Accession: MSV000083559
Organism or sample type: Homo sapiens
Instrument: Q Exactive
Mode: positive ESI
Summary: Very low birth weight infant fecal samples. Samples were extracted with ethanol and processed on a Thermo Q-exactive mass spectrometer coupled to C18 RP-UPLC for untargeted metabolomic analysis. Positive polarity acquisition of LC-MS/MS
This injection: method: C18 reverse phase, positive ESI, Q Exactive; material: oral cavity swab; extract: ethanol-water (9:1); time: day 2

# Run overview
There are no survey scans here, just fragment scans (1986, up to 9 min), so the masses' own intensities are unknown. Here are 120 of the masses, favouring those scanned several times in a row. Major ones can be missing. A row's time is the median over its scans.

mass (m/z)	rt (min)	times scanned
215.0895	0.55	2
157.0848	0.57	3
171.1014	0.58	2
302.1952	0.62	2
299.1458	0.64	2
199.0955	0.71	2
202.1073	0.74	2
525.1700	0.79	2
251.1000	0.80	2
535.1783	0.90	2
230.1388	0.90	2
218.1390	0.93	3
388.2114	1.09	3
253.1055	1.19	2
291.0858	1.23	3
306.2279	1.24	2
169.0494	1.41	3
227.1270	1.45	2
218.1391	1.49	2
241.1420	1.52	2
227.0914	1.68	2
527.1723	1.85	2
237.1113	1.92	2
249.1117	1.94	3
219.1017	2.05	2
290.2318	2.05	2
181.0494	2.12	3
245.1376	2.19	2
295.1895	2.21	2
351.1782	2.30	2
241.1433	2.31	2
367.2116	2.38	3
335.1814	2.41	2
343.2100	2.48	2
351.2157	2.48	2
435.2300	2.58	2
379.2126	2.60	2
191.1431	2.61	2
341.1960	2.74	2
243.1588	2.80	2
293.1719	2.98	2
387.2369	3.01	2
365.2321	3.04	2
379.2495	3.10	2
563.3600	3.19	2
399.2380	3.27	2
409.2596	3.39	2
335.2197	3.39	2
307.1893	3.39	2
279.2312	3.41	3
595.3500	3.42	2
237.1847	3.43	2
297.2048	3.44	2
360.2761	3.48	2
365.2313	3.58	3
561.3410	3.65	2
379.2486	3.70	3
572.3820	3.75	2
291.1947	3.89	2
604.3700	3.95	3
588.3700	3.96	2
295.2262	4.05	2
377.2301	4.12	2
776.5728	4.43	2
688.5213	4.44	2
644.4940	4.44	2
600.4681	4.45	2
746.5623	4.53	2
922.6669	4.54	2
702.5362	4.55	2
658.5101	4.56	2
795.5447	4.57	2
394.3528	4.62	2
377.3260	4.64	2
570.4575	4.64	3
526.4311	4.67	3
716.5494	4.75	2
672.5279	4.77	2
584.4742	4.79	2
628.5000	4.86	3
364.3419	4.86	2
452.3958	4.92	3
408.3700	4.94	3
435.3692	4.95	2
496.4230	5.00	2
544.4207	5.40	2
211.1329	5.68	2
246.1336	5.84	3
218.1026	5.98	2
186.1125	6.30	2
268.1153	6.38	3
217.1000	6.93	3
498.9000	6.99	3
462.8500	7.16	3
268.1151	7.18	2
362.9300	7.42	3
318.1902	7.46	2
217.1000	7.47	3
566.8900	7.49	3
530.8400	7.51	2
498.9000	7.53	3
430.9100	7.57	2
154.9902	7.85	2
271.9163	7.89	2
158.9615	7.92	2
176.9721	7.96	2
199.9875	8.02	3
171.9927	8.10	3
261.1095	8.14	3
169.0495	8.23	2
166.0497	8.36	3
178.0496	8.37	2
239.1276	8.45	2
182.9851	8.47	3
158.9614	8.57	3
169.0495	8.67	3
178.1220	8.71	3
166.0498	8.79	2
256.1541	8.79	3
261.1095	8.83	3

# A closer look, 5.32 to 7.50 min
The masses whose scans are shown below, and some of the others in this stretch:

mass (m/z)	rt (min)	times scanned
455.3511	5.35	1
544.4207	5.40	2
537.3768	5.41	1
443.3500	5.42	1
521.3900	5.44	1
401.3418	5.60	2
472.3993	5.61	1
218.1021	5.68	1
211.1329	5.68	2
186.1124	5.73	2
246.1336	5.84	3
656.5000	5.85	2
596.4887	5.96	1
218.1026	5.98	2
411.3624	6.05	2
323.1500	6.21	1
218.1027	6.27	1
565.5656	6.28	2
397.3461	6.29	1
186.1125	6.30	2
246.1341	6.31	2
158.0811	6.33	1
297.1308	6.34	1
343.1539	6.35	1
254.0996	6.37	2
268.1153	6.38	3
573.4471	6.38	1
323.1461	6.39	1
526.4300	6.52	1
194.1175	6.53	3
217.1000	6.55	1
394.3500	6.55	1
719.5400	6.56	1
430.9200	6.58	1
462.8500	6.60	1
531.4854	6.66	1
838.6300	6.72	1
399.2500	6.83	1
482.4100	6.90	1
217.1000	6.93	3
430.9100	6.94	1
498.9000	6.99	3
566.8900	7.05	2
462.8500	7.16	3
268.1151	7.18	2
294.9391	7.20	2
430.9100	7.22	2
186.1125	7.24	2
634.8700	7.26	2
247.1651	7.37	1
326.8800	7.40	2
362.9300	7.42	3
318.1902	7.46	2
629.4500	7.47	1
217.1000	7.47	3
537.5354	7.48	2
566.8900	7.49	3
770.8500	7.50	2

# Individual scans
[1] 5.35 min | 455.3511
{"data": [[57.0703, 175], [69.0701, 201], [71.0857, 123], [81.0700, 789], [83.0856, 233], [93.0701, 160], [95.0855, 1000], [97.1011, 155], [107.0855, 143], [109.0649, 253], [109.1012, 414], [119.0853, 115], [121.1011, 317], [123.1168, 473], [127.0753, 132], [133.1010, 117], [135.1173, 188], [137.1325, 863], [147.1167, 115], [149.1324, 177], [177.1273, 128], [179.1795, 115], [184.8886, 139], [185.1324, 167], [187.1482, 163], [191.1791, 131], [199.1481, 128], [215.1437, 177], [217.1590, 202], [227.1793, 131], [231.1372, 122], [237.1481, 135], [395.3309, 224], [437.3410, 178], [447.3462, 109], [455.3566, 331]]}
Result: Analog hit: Betulinic Acid | C=C(C)C1CCC2(C(=O)O)CCC3(C)C(CCC4C5(C)CCC(O)C(C)(C)C5CCC43C)C12 | [M+H-H2O]+ | delta +15.9949 | +O. Ion formula C30H47O3+. The scaffold is a hypothesis.
Peaks:
- m/z 57.0703 C4H9+
- m/z 69.0701 C5H9+
- m/z 81.0700 C6H9+
- m/z 83.0856 C6H11+
- m/z 93.0701 C7H9+
- m/z 95.0855 C7H11+
- m/z 97.1011 C7H13+
- m/z 107.0855 C8H11+
- m/z 109.0649 C7H9O+
- m/z 109.1012 C8H13+
- m/z 119.0853 C9H11+
- m/z 123.1168 C9H15+
- m/z 133.1010 C10H13+
- m/z 135.1173 C10H15+
- m/z 137.1325 C10H17+
- m/z 147.1167 C11H15+
- m/z 149.1324 C11H17+
- m/z 177.1273 C12H17O+
- m/z 179.1795 C13H23+
- m/z 185.1324 C14H17+
- m/z 187.1482 C14H19+
- m/z 199.1481 C15H19+
- m/z 215.1437 C15H19O+
- m/z 217.1590 C15H21O+
- m/z 227.1793 C17H23+
- m/z 455.3566 C30H47O3+ (precursor)

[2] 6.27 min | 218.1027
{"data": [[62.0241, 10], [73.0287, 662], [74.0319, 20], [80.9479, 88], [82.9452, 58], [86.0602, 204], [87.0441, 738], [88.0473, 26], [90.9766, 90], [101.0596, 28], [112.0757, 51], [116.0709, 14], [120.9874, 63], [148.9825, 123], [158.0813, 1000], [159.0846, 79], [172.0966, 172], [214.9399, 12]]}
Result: C9H16NO5+; most likely C9H15NO5 as [M+H]+. No structure assigned. Confidence 0.82.
Ranked candidates for C9H15NO5 [M+H]+:
- 2-[2-acetyloxyethyl(formyl)amino]ethyl acetate, CC(=O)OCCN(C=O)CCOC(C)=O, p=0.11
- something else, p=0.89
Peaks:
- m/z 73.0287 C3H5O2+
- m/z 86.0602 C4H8NO+
- m/z 87.0441 C4H7O2+
- m/z 112.0757 C6H10NO+
- m/z 158.0813 C7H12NO3+ (loss of C2H4O2)
- m/z 172.0966 C8H14NO3+ (loss of CH2O2)

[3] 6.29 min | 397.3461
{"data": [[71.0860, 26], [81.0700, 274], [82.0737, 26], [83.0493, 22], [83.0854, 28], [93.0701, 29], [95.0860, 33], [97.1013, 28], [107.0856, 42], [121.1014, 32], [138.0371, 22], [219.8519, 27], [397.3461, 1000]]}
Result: C28H45O+; most likely C28H44O as [M+H]+. No structure assigned. Confidence 0.72.
Ranked candidates:
- campesta-3,5-dien-7-one, CC(C)C(C)CCC(C)C1CCC2C3C(=O)C=C4C=CCCC4(C)C3CCC12C as [M+H]+, p=0.13
- CC(C)C(C)C=CC(C)C1CCC2C3CC(O)C4(O)CC(O)CCC4(C)C3CCC12C as [M+H-2H2O]+, p=0.06
- something else, p=0.81
Peaks:
- m/z 71.0860 C5H11+
- m/z 81.0700 C6H9+
- m/z 83.0493 C5H7O+
- m/z 83.0854 C6H11+
- m/z 93.0701 C7H9+
- m/z 95.0860 C7H11+
- m/z 97.1013 C7H13+
- m/z 107.0856 C8H11+
- m/z 397.3461 C28H45O+ (precursor)

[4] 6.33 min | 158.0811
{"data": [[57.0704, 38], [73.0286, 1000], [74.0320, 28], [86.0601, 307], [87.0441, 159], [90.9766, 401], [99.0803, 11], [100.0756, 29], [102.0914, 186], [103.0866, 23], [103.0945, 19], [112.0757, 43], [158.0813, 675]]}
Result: Best ion formula, uncertain: C7H12NO3+. Confidence 0.81.
Peaks:
- m/z 73.0286 C3H5O2+ (loss of C4H7NO)
- m/z 86.0601 C4H8NO+ (loss of C3H4O2)
- m/z 87.0441 C4H7O2+ (loss of C3H5NO)
- m/z 102.0914 C5H12NO+ (loss of C2O2)
- m/z 112.0757 C6H10NO+ (loss of CH2O2)
- m/z 158.0813 C7H12NO3+ (precursor)

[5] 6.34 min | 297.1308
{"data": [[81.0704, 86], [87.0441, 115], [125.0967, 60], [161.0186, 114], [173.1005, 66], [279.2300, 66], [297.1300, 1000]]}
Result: Best ion formula, uncertain: C13H22NaO6+. This spectrum alone may not be enough to confirm it. Confidence 0.68.
Peaks:
- m/z 81.0704 C6H9+
- m/z 87.0441 C4H7O2+
- m/z 297.1300 C13H22NaO6+ (precursor)

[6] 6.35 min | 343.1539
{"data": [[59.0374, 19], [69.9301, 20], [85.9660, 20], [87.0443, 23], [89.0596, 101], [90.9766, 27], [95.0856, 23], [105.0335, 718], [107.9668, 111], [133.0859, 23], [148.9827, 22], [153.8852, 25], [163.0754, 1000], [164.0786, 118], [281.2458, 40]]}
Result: [M+H]+ of C20H22O5; best candidate, uncertain: Di(propylene glycol) dibenzoate, CC(COCC(C)OC(=O)c1ccccc1)OC(=O)c1ccccc1. Confidence 0.60. Class: Benzene and substituted derivatives.
Ranked candidates for C20H22O5 [M+H]+:
- Di(propylene glycol) dibenzoate, CC(COCC(C)OC(=O)c1ccccc1)OC(=O)c1ccccc1, p=0.60
- 2-(2-benzoyloxypropoxy)propyl benzoate, CC(COC(=O)c1ccccc1)OCC(C)OC(=O)c1ccccc1, p=0.11
- 3-(3-benzoyloxypropoxy)propyl benzoate, O=C(OCCCOCCCOC(=O)c1ccccc1)c1ccccc1, p=0.10
- 2-(1-benzoyloxypropan-2-yloxy)propyl benzoate, CC(COC(=O)c1ccccc1)OC(C)COC(=O)c1ccccc1, p=0.09
- something else, p=0.10
Peaks:
- m/z 105.0335 C7H5O+
- m/z 163.0754 C10H11O2+

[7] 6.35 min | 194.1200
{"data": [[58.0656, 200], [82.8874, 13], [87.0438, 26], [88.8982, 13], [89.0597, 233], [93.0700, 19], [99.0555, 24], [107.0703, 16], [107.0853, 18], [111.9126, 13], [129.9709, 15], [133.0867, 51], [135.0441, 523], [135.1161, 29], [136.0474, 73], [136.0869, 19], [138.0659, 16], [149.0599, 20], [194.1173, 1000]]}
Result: C11H16NO2+; most likely C11H15NO2 as [M+H]+. No structure assigned. Confidence 0.81.
Ranked candidates for C11H15NO2 [M+H]+:
- Butyl 4-aminobenzoate, CCCCOC(=O)c1ccc(N)cc1, p=0.20
- pentyl pyridine-4-carboxylate, CCCCCOC(=O)c1ccncc1, p=0.04
- something else, p=0.76
Peaks:
- m/z 58.0656 C3H8N+
- m/z 87.0438 C4H7O2+
- m/z 135.0441 C8H7O2+ (loss of C3H9N)
- m/z 135.1161 C10H15+ (loss of CHNO2)
- m/z 194.1173 C11H16NO2+ (precursor)

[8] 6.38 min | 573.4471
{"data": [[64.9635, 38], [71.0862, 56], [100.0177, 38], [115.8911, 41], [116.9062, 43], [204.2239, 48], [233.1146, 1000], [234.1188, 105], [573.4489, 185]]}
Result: Best ion formula, uncertain: C36H61O5+. This scan alone may not settle the call. Some main peaks are unassigned, so the spectrum may be mixed.

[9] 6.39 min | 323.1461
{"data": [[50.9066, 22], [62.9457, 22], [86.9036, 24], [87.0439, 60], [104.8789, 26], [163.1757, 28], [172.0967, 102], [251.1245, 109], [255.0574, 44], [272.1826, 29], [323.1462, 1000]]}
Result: Best ion formula, uncertain: C15H24NaO6+. This scan alone may not settle the call.

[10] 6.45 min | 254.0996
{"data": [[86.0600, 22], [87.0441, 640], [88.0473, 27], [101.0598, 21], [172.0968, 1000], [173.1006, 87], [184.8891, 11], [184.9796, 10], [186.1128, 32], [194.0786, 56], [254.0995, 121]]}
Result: [M+Na]+ of C10H17NO5; best candidate, uncertain: 2-[acetyl(2-acetyloxyethyl)amino]ethyl acetate, CC(=O)OCCN(CCOC(C)=O)C(C)=O. Confidence 0.65. Class: Carboxylic acids and derivatives.
Ranked candidates for C10H17NO5 [M+Na]+:
- 2-[acetyl(2-acetyloxyethyl)amino]ethyl acetate, CC(=O)OCCN(CCOC(C)=O)C(C)=O, p=0.65
- something else, p=0.35
Peaks:
- m/z 87.0441 C4H7O2+
- m/z 172.0968 C8H14NO3+ (loss of C2H3NaO2)
- m/z 194.0786 C8H13NNaO3+ (loss of C2H4O2)
- m/z 254.0995 C10H17NNaO5+ (precursor)

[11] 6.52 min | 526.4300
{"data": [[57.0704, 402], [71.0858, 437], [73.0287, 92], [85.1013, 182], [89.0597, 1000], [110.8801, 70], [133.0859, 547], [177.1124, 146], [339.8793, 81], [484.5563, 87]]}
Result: [M+NH4]+ of C27H56O8; a weak lead is CCCCCCCCCCCCCOCCOCCOCCOCCOCCOCCOCCO or something close to it. Confidence 0.70. Class: Organooxygen compounds.
Peaks:
- m/z 57.0704 C4H9+
- m/z 71.0858 C5H11+
- m/z 73.0287 C3H5O2+
- m/z 85.1013 C6H13+

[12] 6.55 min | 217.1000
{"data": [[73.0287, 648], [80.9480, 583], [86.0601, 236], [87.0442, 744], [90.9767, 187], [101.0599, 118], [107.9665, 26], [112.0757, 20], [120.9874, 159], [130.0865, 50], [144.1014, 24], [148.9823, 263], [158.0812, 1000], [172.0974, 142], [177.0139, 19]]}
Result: Fragments with one fitting formula: 87.0442 C4H7O2+, 86.0601 C4H8NO+, 73.0287 C3H5O2+. No formula scored well. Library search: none.

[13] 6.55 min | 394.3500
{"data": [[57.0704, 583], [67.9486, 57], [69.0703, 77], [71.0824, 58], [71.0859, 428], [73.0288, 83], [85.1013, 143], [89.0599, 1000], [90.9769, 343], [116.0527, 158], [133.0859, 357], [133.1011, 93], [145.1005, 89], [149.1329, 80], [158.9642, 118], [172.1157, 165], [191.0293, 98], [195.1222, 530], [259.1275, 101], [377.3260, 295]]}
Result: Fragments with one fitting formula: 149.1329 C11H17+, 145.1005 C11H13+, 133.1011 C10H13+, 89.0599 C4H9O2+, 85.1013 C6H13+, 73.0288 C3H5O2+, 71.0859 C5H11+, 69.0703 C5H9+, 57.0704 C4H9+. Possible markers: 89.0599 (polyethylene glycol unit). No formula scored well. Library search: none.

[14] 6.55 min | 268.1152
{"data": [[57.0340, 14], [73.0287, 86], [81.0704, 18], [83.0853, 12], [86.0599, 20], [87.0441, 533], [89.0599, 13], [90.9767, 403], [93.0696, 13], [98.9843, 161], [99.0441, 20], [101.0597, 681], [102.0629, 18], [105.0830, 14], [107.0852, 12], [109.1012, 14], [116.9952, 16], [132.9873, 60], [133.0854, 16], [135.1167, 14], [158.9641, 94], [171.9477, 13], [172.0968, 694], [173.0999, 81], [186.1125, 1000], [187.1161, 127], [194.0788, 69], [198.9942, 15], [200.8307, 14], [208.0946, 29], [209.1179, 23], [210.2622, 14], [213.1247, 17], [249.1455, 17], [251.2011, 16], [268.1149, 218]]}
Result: C11H19NNaO5+; most likely C11H19NO5 as [M+Na]+. No structure assigned. Confidence 0.81. Class: Carboxylic acids and derivatives. Another ion of the same compound would help confirm this.
Peaks:
- m/z 73.0287 C3H5O2+
- m/z 87.0441 C4H7O2+
- m/z 101.0597 C5H9O2+
- m/z 172.0968 C8H14NO3+ (loss of C3H5NaO2)
- m/z 186.1125 C9H16NO3+ (loss of C2H3NaO2)
- m/z 194.0788 C8H13NNaO3+ (loss of C3H6O2)
- m/z 268.1149 C11H19NNaO5+ (precursor)

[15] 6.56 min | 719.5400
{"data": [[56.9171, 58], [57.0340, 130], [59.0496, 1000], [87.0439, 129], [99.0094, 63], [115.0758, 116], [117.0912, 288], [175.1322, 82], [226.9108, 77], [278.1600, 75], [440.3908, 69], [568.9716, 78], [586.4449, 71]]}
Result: Fragments with one fitting formula: 115.0758 C6H11O2+, 87.0439 C4H7O2+, 59.0496 C3H7O+, 57.0340 C3H5O+. No formula scored well. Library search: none.

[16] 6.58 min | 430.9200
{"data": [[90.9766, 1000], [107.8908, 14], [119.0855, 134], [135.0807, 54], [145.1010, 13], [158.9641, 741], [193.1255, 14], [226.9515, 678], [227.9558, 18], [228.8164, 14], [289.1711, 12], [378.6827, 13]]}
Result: Likely inorganic or metal-containing ion. Confidence 0.80.

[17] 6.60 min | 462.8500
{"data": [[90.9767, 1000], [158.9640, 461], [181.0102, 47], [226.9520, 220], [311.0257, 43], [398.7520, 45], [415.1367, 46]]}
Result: Likely salt cluster ion: C4H8O10Cl2Na6K+. Confidence 0.87.

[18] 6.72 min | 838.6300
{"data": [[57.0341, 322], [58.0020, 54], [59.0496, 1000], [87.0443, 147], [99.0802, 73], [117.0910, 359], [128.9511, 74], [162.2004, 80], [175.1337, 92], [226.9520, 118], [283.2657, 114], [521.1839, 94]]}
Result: Fragments with one fitting formula: 87.0443 C4H7O2+, 59.0496 C3H7O+, 57.0341 C3H5O+. No formula scored well. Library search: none.

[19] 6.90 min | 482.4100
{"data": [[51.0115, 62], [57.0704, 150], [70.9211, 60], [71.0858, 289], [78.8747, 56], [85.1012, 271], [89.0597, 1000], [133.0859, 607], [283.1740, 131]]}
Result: Fragments with one fitting formula: 89.0597 C4H9O2+, 85.1012 C6H13+, 71.0858 C5H11+, 57.0704 C4H9+. Possible markers: 89.0597 (polyethylene glycol unit). No formula scored well. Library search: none.

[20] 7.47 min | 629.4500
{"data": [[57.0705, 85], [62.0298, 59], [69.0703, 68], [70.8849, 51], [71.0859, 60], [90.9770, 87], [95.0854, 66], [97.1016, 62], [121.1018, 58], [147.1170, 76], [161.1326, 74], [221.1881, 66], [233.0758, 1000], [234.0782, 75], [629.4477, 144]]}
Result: Best ion formula, uncertain: C40H62NaO4+. Some main peaks are unassigned, so the spectrum may be mixed.

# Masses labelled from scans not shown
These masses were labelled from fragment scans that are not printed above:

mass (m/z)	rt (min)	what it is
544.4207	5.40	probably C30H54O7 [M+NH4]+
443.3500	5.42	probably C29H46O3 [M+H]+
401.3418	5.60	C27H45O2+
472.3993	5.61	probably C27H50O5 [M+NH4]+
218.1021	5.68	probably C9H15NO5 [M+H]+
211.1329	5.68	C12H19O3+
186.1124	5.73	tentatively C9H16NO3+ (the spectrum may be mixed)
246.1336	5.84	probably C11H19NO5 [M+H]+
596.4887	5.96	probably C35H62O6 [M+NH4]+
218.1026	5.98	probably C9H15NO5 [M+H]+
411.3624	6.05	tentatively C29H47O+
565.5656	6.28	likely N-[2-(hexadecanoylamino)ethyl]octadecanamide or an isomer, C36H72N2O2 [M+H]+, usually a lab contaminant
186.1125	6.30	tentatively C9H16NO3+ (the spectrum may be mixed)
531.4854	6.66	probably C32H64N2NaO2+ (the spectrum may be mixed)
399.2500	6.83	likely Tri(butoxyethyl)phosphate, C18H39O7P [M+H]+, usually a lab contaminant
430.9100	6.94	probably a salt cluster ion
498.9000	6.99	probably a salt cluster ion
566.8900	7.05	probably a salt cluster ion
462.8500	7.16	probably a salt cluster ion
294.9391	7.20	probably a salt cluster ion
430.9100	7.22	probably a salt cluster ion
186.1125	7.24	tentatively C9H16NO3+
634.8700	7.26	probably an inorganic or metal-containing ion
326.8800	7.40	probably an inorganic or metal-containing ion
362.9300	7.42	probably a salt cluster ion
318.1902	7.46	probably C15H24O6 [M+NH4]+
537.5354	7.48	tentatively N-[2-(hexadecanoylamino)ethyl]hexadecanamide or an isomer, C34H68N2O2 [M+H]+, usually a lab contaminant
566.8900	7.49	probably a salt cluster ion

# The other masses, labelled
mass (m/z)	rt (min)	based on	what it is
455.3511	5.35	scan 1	C30H47O3+
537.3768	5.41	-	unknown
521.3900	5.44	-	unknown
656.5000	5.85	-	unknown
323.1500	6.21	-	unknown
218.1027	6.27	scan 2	probably C9H15NO5 [M+H]+
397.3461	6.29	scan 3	probably C28H44O [M+H]+
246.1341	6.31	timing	probably [M+H]+ of the molecule that gives 268.1153 (C11H19NO5)
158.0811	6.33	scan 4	tentatively C7H12NO3+
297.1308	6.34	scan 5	tentatively C13H22NaO6+
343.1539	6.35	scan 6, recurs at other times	tentatively Di(propylene glycol) dibenzoate, C20H22O5 [M+H]+, usually a lab contaminant (perhaps background, or a peak's tail)
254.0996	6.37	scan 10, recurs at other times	tentatively 2-[acetyl(2-acetyloxyethyl)amino]ethyl acetate, C10H17NO5 [M+Na]+, usually a lab contaminant (perhaps background, or a peak's tail)
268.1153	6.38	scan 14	probably C11H19NO5 [M+Na]+
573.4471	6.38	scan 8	tentatively C36H61O5+ (the spectrum may be mixed)
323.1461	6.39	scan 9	tentatively C15H24NaO6+
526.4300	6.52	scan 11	tentatively CCCCCCCCCCCCCOCCOCCOCCOCCOCCOCCOCCO or an isomer, C27H56O8 [M+NH4]+, usually a lab contaminant
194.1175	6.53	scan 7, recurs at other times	probably C11H15NO2 [M+H]+ (perhaps background, or a peak's tail)
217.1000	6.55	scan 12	unknown
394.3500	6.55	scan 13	unknown
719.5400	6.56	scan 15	unknown
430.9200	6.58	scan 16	probably an inorganic or metal-containing ion
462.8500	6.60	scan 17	probably a salt cluster ion
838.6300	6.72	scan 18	unknown
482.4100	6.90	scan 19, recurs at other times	unknown (perhaps background, or a peak's tail)
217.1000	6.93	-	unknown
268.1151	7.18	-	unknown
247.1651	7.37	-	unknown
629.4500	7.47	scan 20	tentatively C40H62NaO4+ (the spectrum may be mixed)
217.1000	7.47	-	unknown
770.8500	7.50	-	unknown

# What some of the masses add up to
- At 6.38 min, 2 masses probably come from one molecule, C11H19NO5: 268.1153 [M+Na]+ and 246.1341 [M+H]+.